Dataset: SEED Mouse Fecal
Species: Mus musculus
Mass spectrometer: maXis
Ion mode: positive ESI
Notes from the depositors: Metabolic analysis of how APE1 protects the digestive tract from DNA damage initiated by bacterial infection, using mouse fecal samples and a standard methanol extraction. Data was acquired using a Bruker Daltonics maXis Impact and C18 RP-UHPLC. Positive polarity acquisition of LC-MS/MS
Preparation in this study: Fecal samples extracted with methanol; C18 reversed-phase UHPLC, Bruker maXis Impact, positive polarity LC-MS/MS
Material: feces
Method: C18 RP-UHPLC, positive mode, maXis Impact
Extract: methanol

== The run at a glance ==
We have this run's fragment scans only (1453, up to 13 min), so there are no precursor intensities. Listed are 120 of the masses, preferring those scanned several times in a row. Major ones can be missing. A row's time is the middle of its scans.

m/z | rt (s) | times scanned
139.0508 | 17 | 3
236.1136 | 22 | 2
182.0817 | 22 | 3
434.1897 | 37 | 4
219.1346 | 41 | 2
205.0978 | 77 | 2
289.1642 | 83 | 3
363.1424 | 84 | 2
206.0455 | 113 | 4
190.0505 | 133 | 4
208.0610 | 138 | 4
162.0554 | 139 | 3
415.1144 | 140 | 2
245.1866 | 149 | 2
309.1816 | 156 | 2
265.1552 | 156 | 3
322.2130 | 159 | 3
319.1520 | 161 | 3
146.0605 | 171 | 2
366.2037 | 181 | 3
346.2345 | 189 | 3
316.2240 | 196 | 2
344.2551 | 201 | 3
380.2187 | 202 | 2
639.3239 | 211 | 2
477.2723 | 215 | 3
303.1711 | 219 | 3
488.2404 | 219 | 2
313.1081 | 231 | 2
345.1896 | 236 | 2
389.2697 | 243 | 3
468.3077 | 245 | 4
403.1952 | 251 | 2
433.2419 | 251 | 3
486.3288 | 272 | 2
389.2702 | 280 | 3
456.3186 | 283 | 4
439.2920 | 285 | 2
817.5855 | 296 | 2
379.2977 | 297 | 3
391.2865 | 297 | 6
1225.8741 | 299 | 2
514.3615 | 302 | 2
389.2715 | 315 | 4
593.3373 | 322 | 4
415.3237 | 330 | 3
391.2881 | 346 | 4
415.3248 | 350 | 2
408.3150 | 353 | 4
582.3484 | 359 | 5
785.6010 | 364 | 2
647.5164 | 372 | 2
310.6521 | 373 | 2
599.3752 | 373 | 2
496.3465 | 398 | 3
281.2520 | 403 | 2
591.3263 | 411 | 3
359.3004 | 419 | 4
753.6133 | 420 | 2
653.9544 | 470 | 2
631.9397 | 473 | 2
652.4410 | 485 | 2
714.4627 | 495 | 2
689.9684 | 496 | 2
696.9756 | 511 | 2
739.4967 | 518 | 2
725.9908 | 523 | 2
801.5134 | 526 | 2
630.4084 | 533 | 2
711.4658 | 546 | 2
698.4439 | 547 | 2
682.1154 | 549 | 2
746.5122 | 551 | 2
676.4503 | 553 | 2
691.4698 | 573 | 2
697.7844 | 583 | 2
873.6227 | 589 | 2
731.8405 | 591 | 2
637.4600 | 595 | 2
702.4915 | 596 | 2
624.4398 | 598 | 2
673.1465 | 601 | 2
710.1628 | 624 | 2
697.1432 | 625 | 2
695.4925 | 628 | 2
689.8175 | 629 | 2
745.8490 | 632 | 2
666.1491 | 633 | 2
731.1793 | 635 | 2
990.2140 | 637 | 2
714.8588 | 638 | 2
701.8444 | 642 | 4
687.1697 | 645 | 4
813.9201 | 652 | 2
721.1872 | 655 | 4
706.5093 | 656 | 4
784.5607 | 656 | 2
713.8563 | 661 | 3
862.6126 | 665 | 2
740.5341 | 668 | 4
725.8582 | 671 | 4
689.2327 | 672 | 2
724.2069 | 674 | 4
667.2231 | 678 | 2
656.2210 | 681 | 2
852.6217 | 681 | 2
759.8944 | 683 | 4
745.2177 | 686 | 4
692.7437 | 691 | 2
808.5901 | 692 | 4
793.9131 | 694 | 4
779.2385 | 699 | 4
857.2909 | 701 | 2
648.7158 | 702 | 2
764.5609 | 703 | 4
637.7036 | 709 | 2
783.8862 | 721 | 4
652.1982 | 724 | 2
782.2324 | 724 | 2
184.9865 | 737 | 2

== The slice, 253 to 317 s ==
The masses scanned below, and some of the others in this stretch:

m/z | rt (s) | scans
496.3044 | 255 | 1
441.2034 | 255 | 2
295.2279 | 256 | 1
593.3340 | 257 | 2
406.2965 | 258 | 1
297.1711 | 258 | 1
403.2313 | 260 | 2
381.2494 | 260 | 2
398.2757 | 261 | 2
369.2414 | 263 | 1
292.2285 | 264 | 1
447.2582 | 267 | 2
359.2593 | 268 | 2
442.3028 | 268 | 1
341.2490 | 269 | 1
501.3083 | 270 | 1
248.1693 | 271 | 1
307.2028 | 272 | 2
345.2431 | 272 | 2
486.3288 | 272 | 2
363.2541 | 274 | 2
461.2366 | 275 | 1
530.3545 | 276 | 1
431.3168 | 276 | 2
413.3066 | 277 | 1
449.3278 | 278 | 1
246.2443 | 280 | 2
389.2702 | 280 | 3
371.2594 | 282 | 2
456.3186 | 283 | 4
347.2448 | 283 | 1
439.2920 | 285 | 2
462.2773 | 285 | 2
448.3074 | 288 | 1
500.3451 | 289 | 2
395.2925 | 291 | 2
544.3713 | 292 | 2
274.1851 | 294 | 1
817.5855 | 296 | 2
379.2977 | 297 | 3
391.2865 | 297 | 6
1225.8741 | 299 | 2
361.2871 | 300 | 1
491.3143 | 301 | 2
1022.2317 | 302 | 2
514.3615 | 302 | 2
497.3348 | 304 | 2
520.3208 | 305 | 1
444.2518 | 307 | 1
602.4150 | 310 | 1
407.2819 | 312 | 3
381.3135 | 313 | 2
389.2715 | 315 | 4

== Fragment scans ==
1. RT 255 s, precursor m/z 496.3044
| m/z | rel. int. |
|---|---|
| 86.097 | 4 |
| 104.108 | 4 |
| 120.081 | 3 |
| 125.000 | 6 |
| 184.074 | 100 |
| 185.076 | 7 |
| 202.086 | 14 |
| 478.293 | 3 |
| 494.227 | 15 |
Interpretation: Tentatively the lipid PC 15:0 (C23H46NO8P, [M+H]+).
Peaks: 104.108: C5H14NO+ | 125.000: C2H6O4P+ | 184.074: C5H15NO4P+ | 202.086: C5H17NO5P+

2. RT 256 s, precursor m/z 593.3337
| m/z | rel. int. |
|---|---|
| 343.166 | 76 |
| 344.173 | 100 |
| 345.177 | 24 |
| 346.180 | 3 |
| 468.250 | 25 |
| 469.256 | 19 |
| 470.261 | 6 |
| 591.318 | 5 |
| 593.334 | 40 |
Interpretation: C33H45N4O6+; most likely C33H44N4O6 as [M+H]+. No structure assigned.
Peaks: 343.166: C19H23N2O4+ | 344.173: C19H24N2O4+• | 468.250: C26H34N3O5+ | 469.256: C26H35N3O5+• | 593.334: precursor
Candidates for C33H44N4O6 [M+H]+, with the chance of each: CCC1=C(C)C(=O)NC1CC1=NC(=Cc2[nH]c(CC3NC(=O)C(CC)C3C)c(C)c2CCC(=O)O)C(CCC(=O)O)=C1C (in silico), p=12% | CCC=C(C)C(Cc1[nH]c(C=C2N=C(CC3NC(=O)C(C)=C3CC)C(C)=C2CCC(=O)O)c(CCC(=O)O)c1C)NC=O, p=4% | something else, p=84%

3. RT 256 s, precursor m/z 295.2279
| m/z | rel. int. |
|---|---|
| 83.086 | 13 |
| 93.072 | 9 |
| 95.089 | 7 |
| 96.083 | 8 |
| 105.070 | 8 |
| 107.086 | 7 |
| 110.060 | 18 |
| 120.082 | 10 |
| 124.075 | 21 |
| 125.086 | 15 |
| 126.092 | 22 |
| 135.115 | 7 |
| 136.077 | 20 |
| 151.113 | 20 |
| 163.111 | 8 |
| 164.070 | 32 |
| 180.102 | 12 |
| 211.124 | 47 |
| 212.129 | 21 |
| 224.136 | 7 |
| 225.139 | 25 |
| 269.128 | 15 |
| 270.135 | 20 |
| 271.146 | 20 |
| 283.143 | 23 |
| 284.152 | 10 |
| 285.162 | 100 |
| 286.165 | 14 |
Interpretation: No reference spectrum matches. No confident formula. Small ions: 151.113 C10H15O+, 107.086 C8H11+, 105.070 C8H9+, 83.086 C6H11+.

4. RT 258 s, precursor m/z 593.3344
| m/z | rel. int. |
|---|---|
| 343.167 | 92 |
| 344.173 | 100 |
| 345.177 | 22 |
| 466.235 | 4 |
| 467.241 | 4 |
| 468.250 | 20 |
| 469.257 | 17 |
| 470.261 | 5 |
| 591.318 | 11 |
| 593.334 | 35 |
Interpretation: C33H45N4O6+; most likely C33H44N4O6 as [M+H]+. No structure assigned. Class: Tetrapyrroles and derivatives.
Peaks: 343.167: C19H23N2O4+ | 344.173: C19H24N2O4+• | 466.235: C26H32N3O5+ | 468.250: C26H34N3O5+ | 469.257: C26H35N3O5+• | 593.334: precursor
Candidates for C33H44N4O6 [M+H]+, with the chance of each: CCC1=C(C)C(=O)NC1CC1=NC(=Cc2[nH]c(CC3NC(=O)C(CC)C3C)c(C)c2CCC(=O)O)C(CCC(=O)O)=C1C (in silico), p=12% | CCC=C(C)C(Cc1[nH]c(C=C2N=C(CC3NC(=O)C(C)=C3CC)C(C)=C2CCC(=O)O)c(CCC(=O)O)c1C)NC=O, p=4% | something else, p=84%

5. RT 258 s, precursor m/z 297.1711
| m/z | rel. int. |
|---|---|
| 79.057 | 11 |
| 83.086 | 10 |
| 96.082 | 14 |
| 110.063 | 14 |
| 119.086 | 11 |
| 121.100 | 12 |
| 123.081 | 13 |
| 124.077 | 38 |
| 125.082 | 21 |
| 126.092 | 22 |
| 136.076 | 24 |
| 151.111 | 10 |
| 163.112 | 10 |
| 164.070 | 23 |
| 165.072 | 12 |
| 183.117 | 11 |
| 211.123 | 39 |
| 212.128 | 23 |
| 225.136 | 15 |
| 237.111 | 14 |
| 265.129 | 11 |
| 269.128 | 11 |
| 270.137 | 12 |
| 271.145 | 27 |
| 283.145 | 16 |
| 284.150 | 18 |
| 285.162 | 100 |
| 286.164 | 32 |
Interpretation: Ion formula probably C16H25O5+. A better scan would help confirm this. Much of the strong signal is not assigned to this ion.

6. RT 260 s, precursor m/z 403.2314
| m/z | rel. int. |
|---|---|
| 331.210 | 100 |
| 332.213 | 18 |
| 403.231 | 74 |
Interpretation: C18H36NaO8+; most likely C18H36O8 as [M+Na]+. No structure assigned.
Peaks: 331.210: C15H32NaO6+ loss of C3H4O2 | 403.231: precursor

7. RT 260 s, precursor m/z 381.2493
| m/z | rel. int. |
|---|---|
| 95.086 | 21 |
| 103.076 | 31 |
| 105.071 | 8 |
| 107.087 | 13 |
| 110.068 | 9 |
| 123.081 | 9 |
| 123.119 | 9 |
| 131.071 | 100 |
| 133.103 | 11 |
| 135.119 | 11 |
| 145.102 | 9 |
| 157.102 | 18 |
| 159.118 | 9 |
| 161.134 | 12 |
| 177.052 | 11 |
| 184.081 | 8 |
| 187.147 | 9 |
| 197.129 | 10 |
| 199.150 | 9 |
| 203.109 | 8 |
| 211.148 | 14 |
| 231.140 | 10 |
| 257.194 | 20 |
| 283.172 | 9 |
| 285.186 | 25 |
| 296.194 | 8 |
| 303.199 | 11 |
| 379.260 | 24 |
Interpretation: Appears at about the same time as scan 6, and together they fit one molecule, C18H36O8, as [M+Na]+ there and [M+H]+ here. That would make the ion C18H37O8+.
Peaks: 95.086: C7H11+ | 103.076: C5H11O2+ | 105.071: C8H9+ | 107.087: C8H11+ | 123.081: C8H11O+ | 131.071: C6H11O3+ | 133.103: C10H13+ | 145.102: C11H13+ | 157.102: C12H13+ | 159.118: C12H15+ | 161.134: C12H17+ | 199.150: C15H19+ | 203.109: C13H15O2+

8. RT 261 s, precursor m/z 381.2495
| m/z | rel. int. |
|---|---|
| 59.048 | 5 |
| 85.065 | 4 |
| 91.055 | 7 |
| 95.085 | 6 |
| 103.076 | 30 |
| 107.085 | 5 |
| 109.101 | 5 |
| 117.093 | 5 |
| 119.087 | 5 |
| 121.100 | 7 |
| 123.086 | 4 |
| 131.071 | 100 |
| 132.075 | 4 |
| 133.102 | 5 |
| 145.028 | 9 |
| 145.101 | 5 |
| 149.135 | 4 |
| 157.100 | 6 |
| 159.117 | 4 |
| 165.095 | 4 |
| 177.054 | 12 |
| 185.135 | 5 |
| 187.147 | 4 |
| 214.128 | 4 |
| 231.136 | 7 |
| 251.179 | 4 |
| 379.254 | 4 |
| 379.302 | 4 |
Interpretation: Elutes with scan 6, and together they fit one molecule, C18H36O8, as [M+Na]+ there and [M+H]+ here. So this ion is probably C18H37O8+.
Peaks: 59.048: C3H7O+ | 91.055: C7H7+ | 95.085: C7H11+ | 103.076: C5H11O2+ | 107.085: C8H11+ | 109.101: C8H13+ | 119.087: C9H11+ | 131.071: C6H11O3+ | 133.102: C10H13+ | 145.028: C9H5O2+ | 145.101: C11H13+

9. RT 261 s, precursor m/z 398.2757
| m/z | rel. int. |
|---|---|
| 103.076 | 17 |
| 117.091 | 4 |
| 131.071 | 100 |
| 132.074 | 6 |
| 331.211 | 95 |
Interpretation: Appears at about the same time as scan 6, and the two masses fit one molecule, C18H36O8, as [M+Na]+ there and [M+NH4]+ here. The ion is then C18H40NO8+.
Peaks: 103.076: C5H11O2+ | 117.091: C6H13O2+ | 131.071: C6H11O3+

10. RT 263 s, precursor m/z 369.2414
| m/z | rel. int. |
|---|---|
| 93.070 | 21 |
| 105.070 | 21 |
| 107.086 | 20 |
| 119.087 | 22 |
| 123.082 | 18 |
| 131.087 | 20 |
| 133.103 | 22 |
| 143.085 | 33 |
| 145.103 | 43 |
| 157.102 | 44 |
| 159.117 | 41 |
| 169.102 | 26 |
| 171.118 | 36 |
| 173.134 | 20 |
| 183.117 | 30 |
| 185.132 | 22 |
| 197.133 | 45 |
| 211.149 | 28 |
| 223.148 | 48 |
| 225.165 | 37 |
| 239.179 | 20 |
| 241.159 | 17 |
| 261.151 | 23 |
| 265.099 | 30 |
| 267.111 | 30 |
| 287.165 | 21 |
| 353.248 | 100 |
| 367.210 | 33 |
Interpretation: Composition C24H33O3+; not identified further.
Peaks: 93.070: C7H9+ | 105.070: C8H9+ | 107.086: C8H11+ | 119.087: C9H11+ | 123.082: C8H11O+ | 131.087: C10H11+ | 133.103: C10H13+ | 143.085: C11H11+ | 145.103: C11H13+ | 157.102: C12H13+ | 159.117: C12H15+ | 169.102: C13H13+ | 171.118: C13H15+ | 173.134: C13H17+ | 183.117: C14H15+ | 185.132: C14H17+ | 197.133: C15H17+ | 211.149: C16H19+ | 223.148: C17H19+ | 225.165: C17H21+ | 239.179: C18H23+ | 241.159: C17H21O+ | 261.151: C16H21O3+ | 287.165: C18H23O3+ loss of C6H10

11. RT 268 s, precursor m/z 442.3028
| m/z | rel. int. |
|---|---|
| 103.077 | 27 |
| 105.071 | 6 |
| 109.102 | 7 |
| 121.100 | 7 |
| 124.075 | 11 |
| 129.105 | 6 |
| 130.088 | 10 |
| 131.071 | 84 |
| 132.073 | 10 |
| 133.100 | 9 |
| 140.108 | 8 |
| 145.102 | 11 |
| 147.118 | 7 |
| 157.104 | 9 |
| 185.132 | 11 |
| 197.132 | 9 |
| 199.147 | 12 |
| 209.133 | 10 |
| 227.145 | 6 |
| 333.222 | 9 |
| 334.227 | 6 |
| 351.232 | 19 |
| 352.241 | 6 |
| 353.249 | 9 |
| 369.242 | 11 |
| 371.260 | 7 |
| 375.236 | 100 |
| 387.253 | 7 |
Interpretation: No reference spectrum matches. No confident formula. Small ions: 147.118 C11H15+, 145.102 C11H13+, 140.108 C8H14NO+, 130.088 C6H12NO2+, 109.102 C8H13+, 105.071 C8H9+, 103.077 C5H11O2+.

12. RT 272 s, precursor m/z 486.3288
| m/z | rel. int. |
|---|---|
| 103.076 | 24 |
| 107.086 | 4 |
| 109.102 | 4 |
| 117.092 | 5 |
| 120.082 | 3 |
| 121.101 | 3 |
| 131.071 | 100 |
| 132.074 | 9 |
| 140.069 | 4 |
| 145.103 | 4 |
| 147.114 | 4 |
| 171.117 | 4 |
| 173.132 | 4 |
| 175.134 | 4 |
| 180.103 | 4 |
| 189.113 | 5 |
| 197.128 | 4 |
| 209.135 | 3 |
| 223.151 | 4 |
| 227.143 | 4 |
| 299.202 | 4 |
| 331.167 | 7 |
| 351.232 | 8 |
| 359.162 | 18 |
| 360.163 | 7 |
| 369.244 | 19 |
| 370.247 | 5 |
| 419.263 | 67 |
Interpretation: Ion formula probably C22H48NO10+. This spectrum alone may not be enough to confirm it.
Peaks: 103.076: C5H11O2+ | 109.102: C8H13+ | 117.092: C6H13O2+ | 131.071: C6H11O3+ | 145.103: C11H13+ | 171.117: C13H15+ | 175.134: C9H19O3+ | 180.103: C10H14NO2+ | 189.113: C9H17O4+

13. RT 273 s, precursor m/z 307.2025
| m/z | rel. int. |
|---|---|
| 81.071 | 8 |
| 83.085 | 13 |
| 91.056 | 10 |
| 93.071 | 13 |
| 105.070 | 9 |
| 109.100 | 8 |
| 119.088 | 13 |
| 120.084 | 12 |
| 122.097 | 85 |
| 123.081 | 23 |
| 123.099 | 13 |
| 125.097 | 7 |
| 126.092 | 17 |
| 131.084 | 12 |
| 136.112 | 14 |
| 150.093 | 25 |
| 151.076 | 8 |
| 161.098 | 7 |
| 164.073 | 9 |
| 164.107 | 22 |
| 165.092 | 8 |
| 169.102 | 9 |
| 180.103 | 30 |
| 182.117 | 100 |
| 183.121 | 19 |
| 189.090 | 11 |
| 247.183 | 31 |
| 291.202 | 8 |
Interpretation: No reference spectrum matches. Formula candidates: C17H27N2O3+, score 0.57. Top candidate: [M+H]+ of C17H26N2O3. If C17H27N2O3+: fragments: 247.183 C15H23N2O+, 182.117 C10H16NO2+, 180.103 C10H14NO2+, 165.092 C10H13O2+, 164.107 C10H14NO+, 161.098 C11H13O+, 151.076 C9H11O2+, 150.093 C9H12NO+, 136.112 C9H14N+, 126.092 C7H12NO+, 125.097 C8H13O+, 123.081 C8H11O+, 122.097 C8H12N+, 105.070 C8H9+, 93.071 C7H9+, 91.056 C7H7+, 81.071 C6H9+.

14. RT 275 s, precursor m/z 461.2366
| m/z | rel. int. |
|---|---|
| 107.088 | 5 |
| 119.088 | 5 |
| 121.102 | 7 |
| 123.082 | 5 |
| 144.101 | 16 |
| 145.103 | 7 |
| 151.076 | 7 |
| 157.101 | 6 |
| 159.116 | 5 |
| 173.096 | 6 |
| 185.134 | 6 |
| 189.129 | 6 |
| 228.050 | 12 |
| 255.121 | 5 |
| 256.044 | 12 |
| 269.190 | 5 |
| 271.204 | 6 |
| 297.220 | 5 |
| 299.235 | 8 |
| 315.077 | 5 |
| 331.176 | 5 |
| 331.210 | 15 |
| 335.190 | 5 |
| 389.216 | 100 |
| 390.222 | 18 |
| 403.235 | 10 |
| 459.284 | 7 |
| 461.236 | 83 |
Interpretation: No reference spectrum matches. No confident formula. Small ions: 123.082 C8H11O+, 121.102 C9H13+.

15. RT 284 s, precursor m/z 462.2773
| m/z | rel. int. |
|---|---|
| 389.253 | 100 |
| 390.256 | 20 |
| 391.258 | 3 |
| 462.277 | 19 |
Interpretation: Ion formula probably C21H42NaO9+. What was isolated is the M+1 isotope of that ion.

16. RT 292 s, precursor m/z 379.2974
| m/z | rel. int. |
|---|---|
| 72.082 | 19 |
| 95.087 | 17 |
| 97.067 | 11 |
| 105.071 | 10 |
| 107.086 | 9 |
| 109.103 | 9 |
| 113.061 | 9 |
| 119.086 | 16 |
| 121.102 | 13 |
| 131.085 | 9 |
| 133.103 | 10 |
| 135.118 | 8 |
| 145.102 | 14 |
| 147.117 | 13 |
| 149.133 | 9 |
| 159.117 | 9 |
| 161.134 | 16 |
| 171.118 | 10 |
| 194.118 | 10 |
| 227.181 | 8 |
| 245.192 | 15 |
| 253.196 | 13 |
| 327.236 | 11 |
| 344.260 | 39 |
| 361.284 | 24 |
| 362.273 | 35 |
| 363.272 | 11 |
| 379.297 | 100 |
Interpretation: Ion formula probably C22H39N2O3+.
Peaks: 72.082: C4H10N+ | 95.087: C7H11+ | 105.071: C8H9+ | 107.086: C8H11+ | 113.061: C6H9O2+ | 119.086: C9H11+ | 121.102: C9H13+ | 133.103: C10H13+ | 135.118: C10H15+ | 145.102: C11H13+ | 147.117: C11H15+ | 149.133: C11H17+ | 159.117: C12H15+ | 161.134: C12H17+ | 171.118: C13H15+ | 194.118: C11H16NO2+ | 245.192: C17H25O+ | 253.196: C19H25+ | 344.260: C22H34NO2+ loss of H2O + NH3 | 361.284: C22H37N2O2+ loss of H2O | 362.273: C22H36NO3+ loss of NH3 | 379.297: precursor

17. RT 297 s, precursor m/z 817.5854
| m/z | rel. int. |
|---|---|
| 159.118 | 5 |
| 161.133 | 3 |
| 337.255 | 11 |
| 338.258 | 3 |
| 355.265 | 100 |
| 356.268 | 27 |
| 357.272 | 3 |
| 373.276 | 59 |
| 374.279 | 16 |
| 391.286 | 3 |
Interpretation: Composition C48H81O10+; not identified further.
Peaks: 159.118: C12H15+ | 337.255: C24H33O+ | 355.265: C24H35O2+ | 373.276: C24H37O3+

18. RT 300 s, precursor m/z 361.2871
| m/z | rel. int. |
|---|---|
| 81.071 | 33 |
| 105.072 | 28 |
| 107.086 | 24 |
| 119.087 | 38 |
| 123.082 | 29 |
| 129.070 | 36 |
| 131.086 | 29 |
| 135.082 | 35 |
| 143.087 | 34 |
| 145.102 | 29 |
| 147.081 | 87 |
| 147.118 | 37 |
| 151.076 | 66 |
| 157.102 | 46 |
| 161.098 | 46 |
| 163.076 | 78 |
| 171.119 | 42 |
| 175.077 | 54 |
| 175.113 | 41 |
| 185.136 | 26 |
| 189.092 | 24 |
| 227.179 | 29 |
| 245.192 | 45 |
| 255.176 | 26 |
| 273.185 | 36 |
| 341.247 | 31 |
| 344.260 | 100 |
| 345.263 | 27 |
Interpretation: Composition C22H37N2O2+; not identified further.
Peaks: 81.071: C6H9+ | 107.086: C8H11+ | 119.087: C9H11+ | 123.082: C8H11O+ | 129.070: C10H9+ | 131.086: C10H11+ | 135.082: C9H11O+ | 143.087: C11H11+ | 145.102: C11H13+ | 147.081: C10H11O+ | 147.118: C11H15+ | 151.076: C9H11O2+ | 157.102: C12H13+ | 161.098: C11H13O+ | 163.076: C10H11O2+ | 175.077: C11H11O2+ | 175.113: C12H15O+ | 189.092: C12H13O2+ | 227.179: C17H23+ | 245.192: C17H25O+ | 273.185: C18H25O2+ loss of C4H12N2 | 344.260: C22H34NO2+ loss of NH3

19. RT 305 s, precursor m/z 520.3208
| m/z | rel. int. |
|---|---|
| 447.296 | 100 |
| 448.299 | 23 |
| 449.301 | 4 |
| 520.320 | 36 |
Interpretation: Ion formula probably C24H48NaO10+. What was isolated is the M+1 isotope of that ion.

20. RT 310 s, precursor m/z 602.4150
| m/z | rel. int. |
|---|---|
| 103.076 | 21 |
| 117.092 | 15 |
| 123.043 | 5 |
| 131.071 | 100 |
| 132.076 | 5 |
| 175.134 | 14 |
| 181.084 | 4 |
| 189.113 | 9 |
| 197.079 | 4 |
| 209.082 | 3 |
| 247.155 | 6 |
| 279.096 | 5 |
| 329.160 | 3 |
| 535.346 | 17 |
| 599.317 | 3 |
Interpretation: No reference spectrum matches. Formula candidates: C30H62NNaO7P+, score 0.19. Small ions: 131.071 C6H11O3+, 117.092 C6H13O2+.

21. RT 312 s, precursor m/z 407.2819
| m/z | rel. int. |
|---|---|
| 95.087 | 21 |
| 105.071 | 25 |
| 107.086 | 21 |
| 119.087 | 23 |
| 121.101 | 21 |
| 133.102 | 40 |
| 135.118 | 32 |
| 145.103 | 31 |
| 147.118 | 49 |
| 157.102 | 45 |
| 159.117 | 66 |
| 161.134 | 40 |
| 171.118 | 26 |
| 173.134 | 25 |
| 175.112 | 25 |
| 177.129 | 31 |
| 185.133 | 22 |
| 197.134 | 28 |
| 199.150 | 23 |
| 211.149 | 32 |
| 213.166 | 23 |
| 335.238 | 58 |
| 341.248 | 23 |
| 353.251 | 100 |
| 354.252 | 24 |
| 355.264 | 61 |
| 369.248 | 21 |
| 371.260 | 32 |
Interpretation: Level 3: C24H38O5 | [M+H]+ | CC(CCC(=O)O)C1CCC2C3C(=O)C(O)C4CC(O)CCC4(C)C3CCC12C or isomer.
Peaks: 105.071: C8H9+ | 107.086: C8H11+ | 119.087: C9H11+ | 121.101: C9H13+ | 133.102: C10H13+ | 135.118: C10H15+ | 145.103: C11H13+ | 147.118: C11H15+ | 157.102: C12H13+ | 159.117: C12H15+ | 161.134: C12H17+ | 171.118: C13H15+ | 173.134: C13H17+ | 175.112: C12H15O+ | 177.129: C12H17O+ | 185.133: C14H17+ | 197.134: C15H17+ | 199.150: C15H19+ | 211.149: C16H19+ | 335.238: C24H31O+ | 353.251: C24H33O2+ loss of 3 H2O | 371.260: C24H35O3+ loss of 2 H2O

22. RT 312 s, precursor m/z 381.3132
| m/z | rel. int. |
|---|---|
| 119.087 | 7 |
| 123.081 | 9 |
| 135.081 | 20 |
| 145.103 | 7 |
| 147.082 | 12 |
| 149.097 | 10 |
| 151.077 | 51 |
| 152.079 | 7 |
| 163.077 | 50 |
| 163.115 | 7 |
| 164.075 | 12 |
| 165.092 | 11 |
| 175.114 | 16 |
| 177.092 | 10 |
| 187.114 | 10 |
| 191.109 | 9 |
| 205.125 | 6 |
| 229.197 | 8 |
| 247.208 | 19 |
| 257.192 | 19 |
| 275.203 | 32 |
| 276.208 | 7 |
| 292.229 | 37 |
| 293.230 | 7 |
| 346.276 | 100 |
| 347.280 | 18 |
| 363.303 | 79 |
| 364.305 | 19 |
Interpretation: Ion formula probably C22H41N2O3+.
Peaks: 119.087: C9H11+ | 123.081: C8H11O+ | 135.081: C9H11O+ | 147.082: C10H11O+ | 149.097: C10H13O+ | 151.077: C9H11O2+ | 163.077: C10H11O2+ | 165.092: C10H13O2+ | 177.092: C11H13O2+ | 187.114: C13H15O+ | 191.109: C12H15O2+ | 247.208: C17H27O+ | 292.229: C18H30NO2+ loss of C4H11NO | 346.276: C22H36NO2+ loss of H2O + NH3 | 363.303: C22H39N2O2+ loss of H2O

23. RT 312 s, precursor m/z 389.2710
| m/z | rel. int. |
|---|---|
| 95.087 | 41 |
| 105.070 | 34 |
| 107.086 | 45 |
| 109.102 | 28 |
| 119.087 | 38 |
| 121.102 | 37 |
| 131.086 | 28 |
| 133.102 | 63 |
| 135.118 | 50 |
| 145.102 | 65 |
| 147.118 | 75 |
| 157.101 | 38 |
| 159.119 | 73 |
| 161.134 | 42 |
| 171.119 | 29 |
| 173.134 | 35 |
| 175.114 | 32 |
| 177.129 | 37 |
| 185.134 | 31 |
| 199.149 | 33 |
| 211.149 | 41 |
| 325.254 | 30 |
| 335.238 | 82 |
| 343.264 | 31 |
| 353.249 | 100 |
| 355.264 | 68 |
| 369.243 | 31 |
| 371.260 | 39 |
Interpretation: Appears at about the same time as scan 21, and together they fit one molecule, C24H38O5, as [M+H]+ there and [M+H-H2O]+ here. So this ion is probably C24H37O4+.
Peaks: 95.087: C7H11+ | 105.070: C8H9+ | 107.086: C8H11+ | 109.102: C8H13+ | 119.087: C9H11+ | 121.102: C9H13+ | 131.086: C10H11+ | 133.102: C10H13+ | 135.118: C10H15+ | 145.102: C11H13+ | 147.118: C11H15+ | 157.101: C12H13+ | 159.119: C12H15+ | 161.134: C12H17+ | 171.119: C13H15+ | 173.134: C13H17+ | 175.114: C12H15O+ | 177.129: C12H17O+ | 185.134: C14H17+ | 199.149: C15H19+ | 211.149: C16H19+ | 325.254: C23H33O+ loss of CH2O2 + H2O | 335.238: C24H31O+ loss of 3 H2O | 343.264: C23H35O2+ loss of CH2O2 | 353.249: C24H33O2+ loss of 2 H2O | 371.260: C24H35O3+ loss of H2O

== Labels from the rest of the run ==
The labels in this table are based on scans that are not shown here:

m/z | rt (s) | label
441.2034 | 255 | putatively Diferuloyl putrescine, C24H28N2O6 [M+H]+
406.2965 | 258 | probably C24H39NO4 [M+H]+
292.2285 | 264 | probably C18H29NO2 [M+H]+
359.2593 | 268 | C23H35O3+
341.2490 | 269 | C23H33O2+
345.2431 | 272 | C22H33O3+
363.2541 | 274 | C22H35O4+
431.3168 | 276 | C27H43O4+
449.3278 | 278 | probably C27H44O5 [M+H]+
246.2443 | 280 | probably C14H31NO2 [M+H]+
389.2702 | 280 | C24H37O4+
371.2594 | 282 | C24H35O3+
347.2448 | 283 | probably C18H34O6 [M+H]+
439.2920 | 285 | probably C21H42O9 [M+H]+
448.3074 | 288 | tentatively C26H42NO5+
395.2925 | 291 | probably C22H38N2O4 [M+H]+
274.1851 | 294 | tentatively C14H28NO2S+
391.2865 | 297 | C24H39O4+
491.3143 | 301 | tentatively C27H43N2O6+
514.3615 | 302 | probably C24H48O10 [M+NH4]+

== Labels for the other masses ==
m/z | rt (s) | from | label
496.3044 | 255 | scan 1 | tentatively PC 15:0, C23H46NO8P [M+H]+
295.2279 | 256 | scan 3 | not assigned
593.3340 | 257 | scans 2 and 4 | probably C33H44N4O6 [M+H]+
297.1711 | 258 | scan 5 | tentatively C16H25O5+ (the spectrum may be mixed)
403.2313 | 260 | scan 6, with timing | probably [M+Na]+ of the molecule that gives 381.2494 (C18H36O8)
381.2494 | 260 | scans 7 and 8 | probably C18H36O8 [M+H]+
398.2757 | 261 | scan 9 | probably C18H36O8 [M+NH4]+
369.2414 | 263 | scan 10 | C24H33O3+
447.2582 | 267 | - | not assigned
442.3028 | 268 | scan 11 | not assigned
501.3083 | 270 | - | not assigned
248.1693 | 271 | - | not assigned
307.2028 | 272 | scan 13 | not assigned
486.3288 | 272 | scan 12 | tentatively C22H48NO10+
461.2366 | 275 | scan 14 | not assigned
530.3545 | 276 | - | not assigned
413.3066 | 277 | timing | probably [M+H-2H2O]+ of the molecule that gives 449.3278 (C27H44O5)
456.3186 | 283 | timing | probably [M+NH4]+ of the molecule that gives 439.2920 (C21H42O9)
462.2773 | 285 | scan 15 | perhaps an isotope peak of C21H42NaO9+
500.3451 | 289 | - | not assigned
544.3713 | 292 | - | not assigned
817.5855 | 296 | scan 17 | C48H81O10+
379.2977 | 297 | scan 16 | tentatively C22H39N2O3+
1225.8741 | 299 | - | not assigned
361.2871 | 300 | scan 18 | C22H37N2O2+
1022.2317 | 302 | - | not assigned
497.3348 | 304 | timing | probably [M+H]+ of the molecule that gives 514.3615 (C24H48O10)
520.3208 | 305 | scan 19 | perhaps an isotope peak of C24H48NaO10+
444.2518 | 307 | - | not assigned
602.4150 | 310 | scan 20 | not assigned
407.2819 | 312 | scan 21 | tentatively CC(CCC(=O)O)C1CCC2C3C(=O)C(O)C4CC(O)CCC4(C)C3CCC12C or an isomer, C24H38O5 [M+H]+
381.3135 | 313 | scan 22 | tentatively C22H41N2O3+
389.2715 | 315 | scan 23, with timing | probably [M+H-H2O]+ of the molecule that gives 407.2819 (C24H38O5)

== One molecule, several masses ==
- At 260 s, 2 masses probably come from one molecule, C18H36O8: 381.2494 [M+H]+ and 403.2313 [M+Na]+.
- At 278 s, 2 masses probably come from one molecule, C27H44O5: 449.3278 [M+H]+ and 413.3066 [M+H-2H2O]+.
- At 285 s, 2 masses probably come from one molecule, C21H42O9: 439.2920 [M+H]+ and 456.3186 [M+NH4]+.
- At 302 s, 2 masses probably come from one molecule, C24H48O10: 514.3615 [M+NH4]+ and 497.3348 [M+H]+.
- At 312 s, 2 masses probably come from one molecule, tentatively CC(CCC(=O)O)C1CCC2C3C(=O)C(O)C4CC(O)CCC4(C)C3CCC12C or an isomer (C24H38O5): 407.2819 [M+H]+ and 389.2715 [M+H-H2O]+.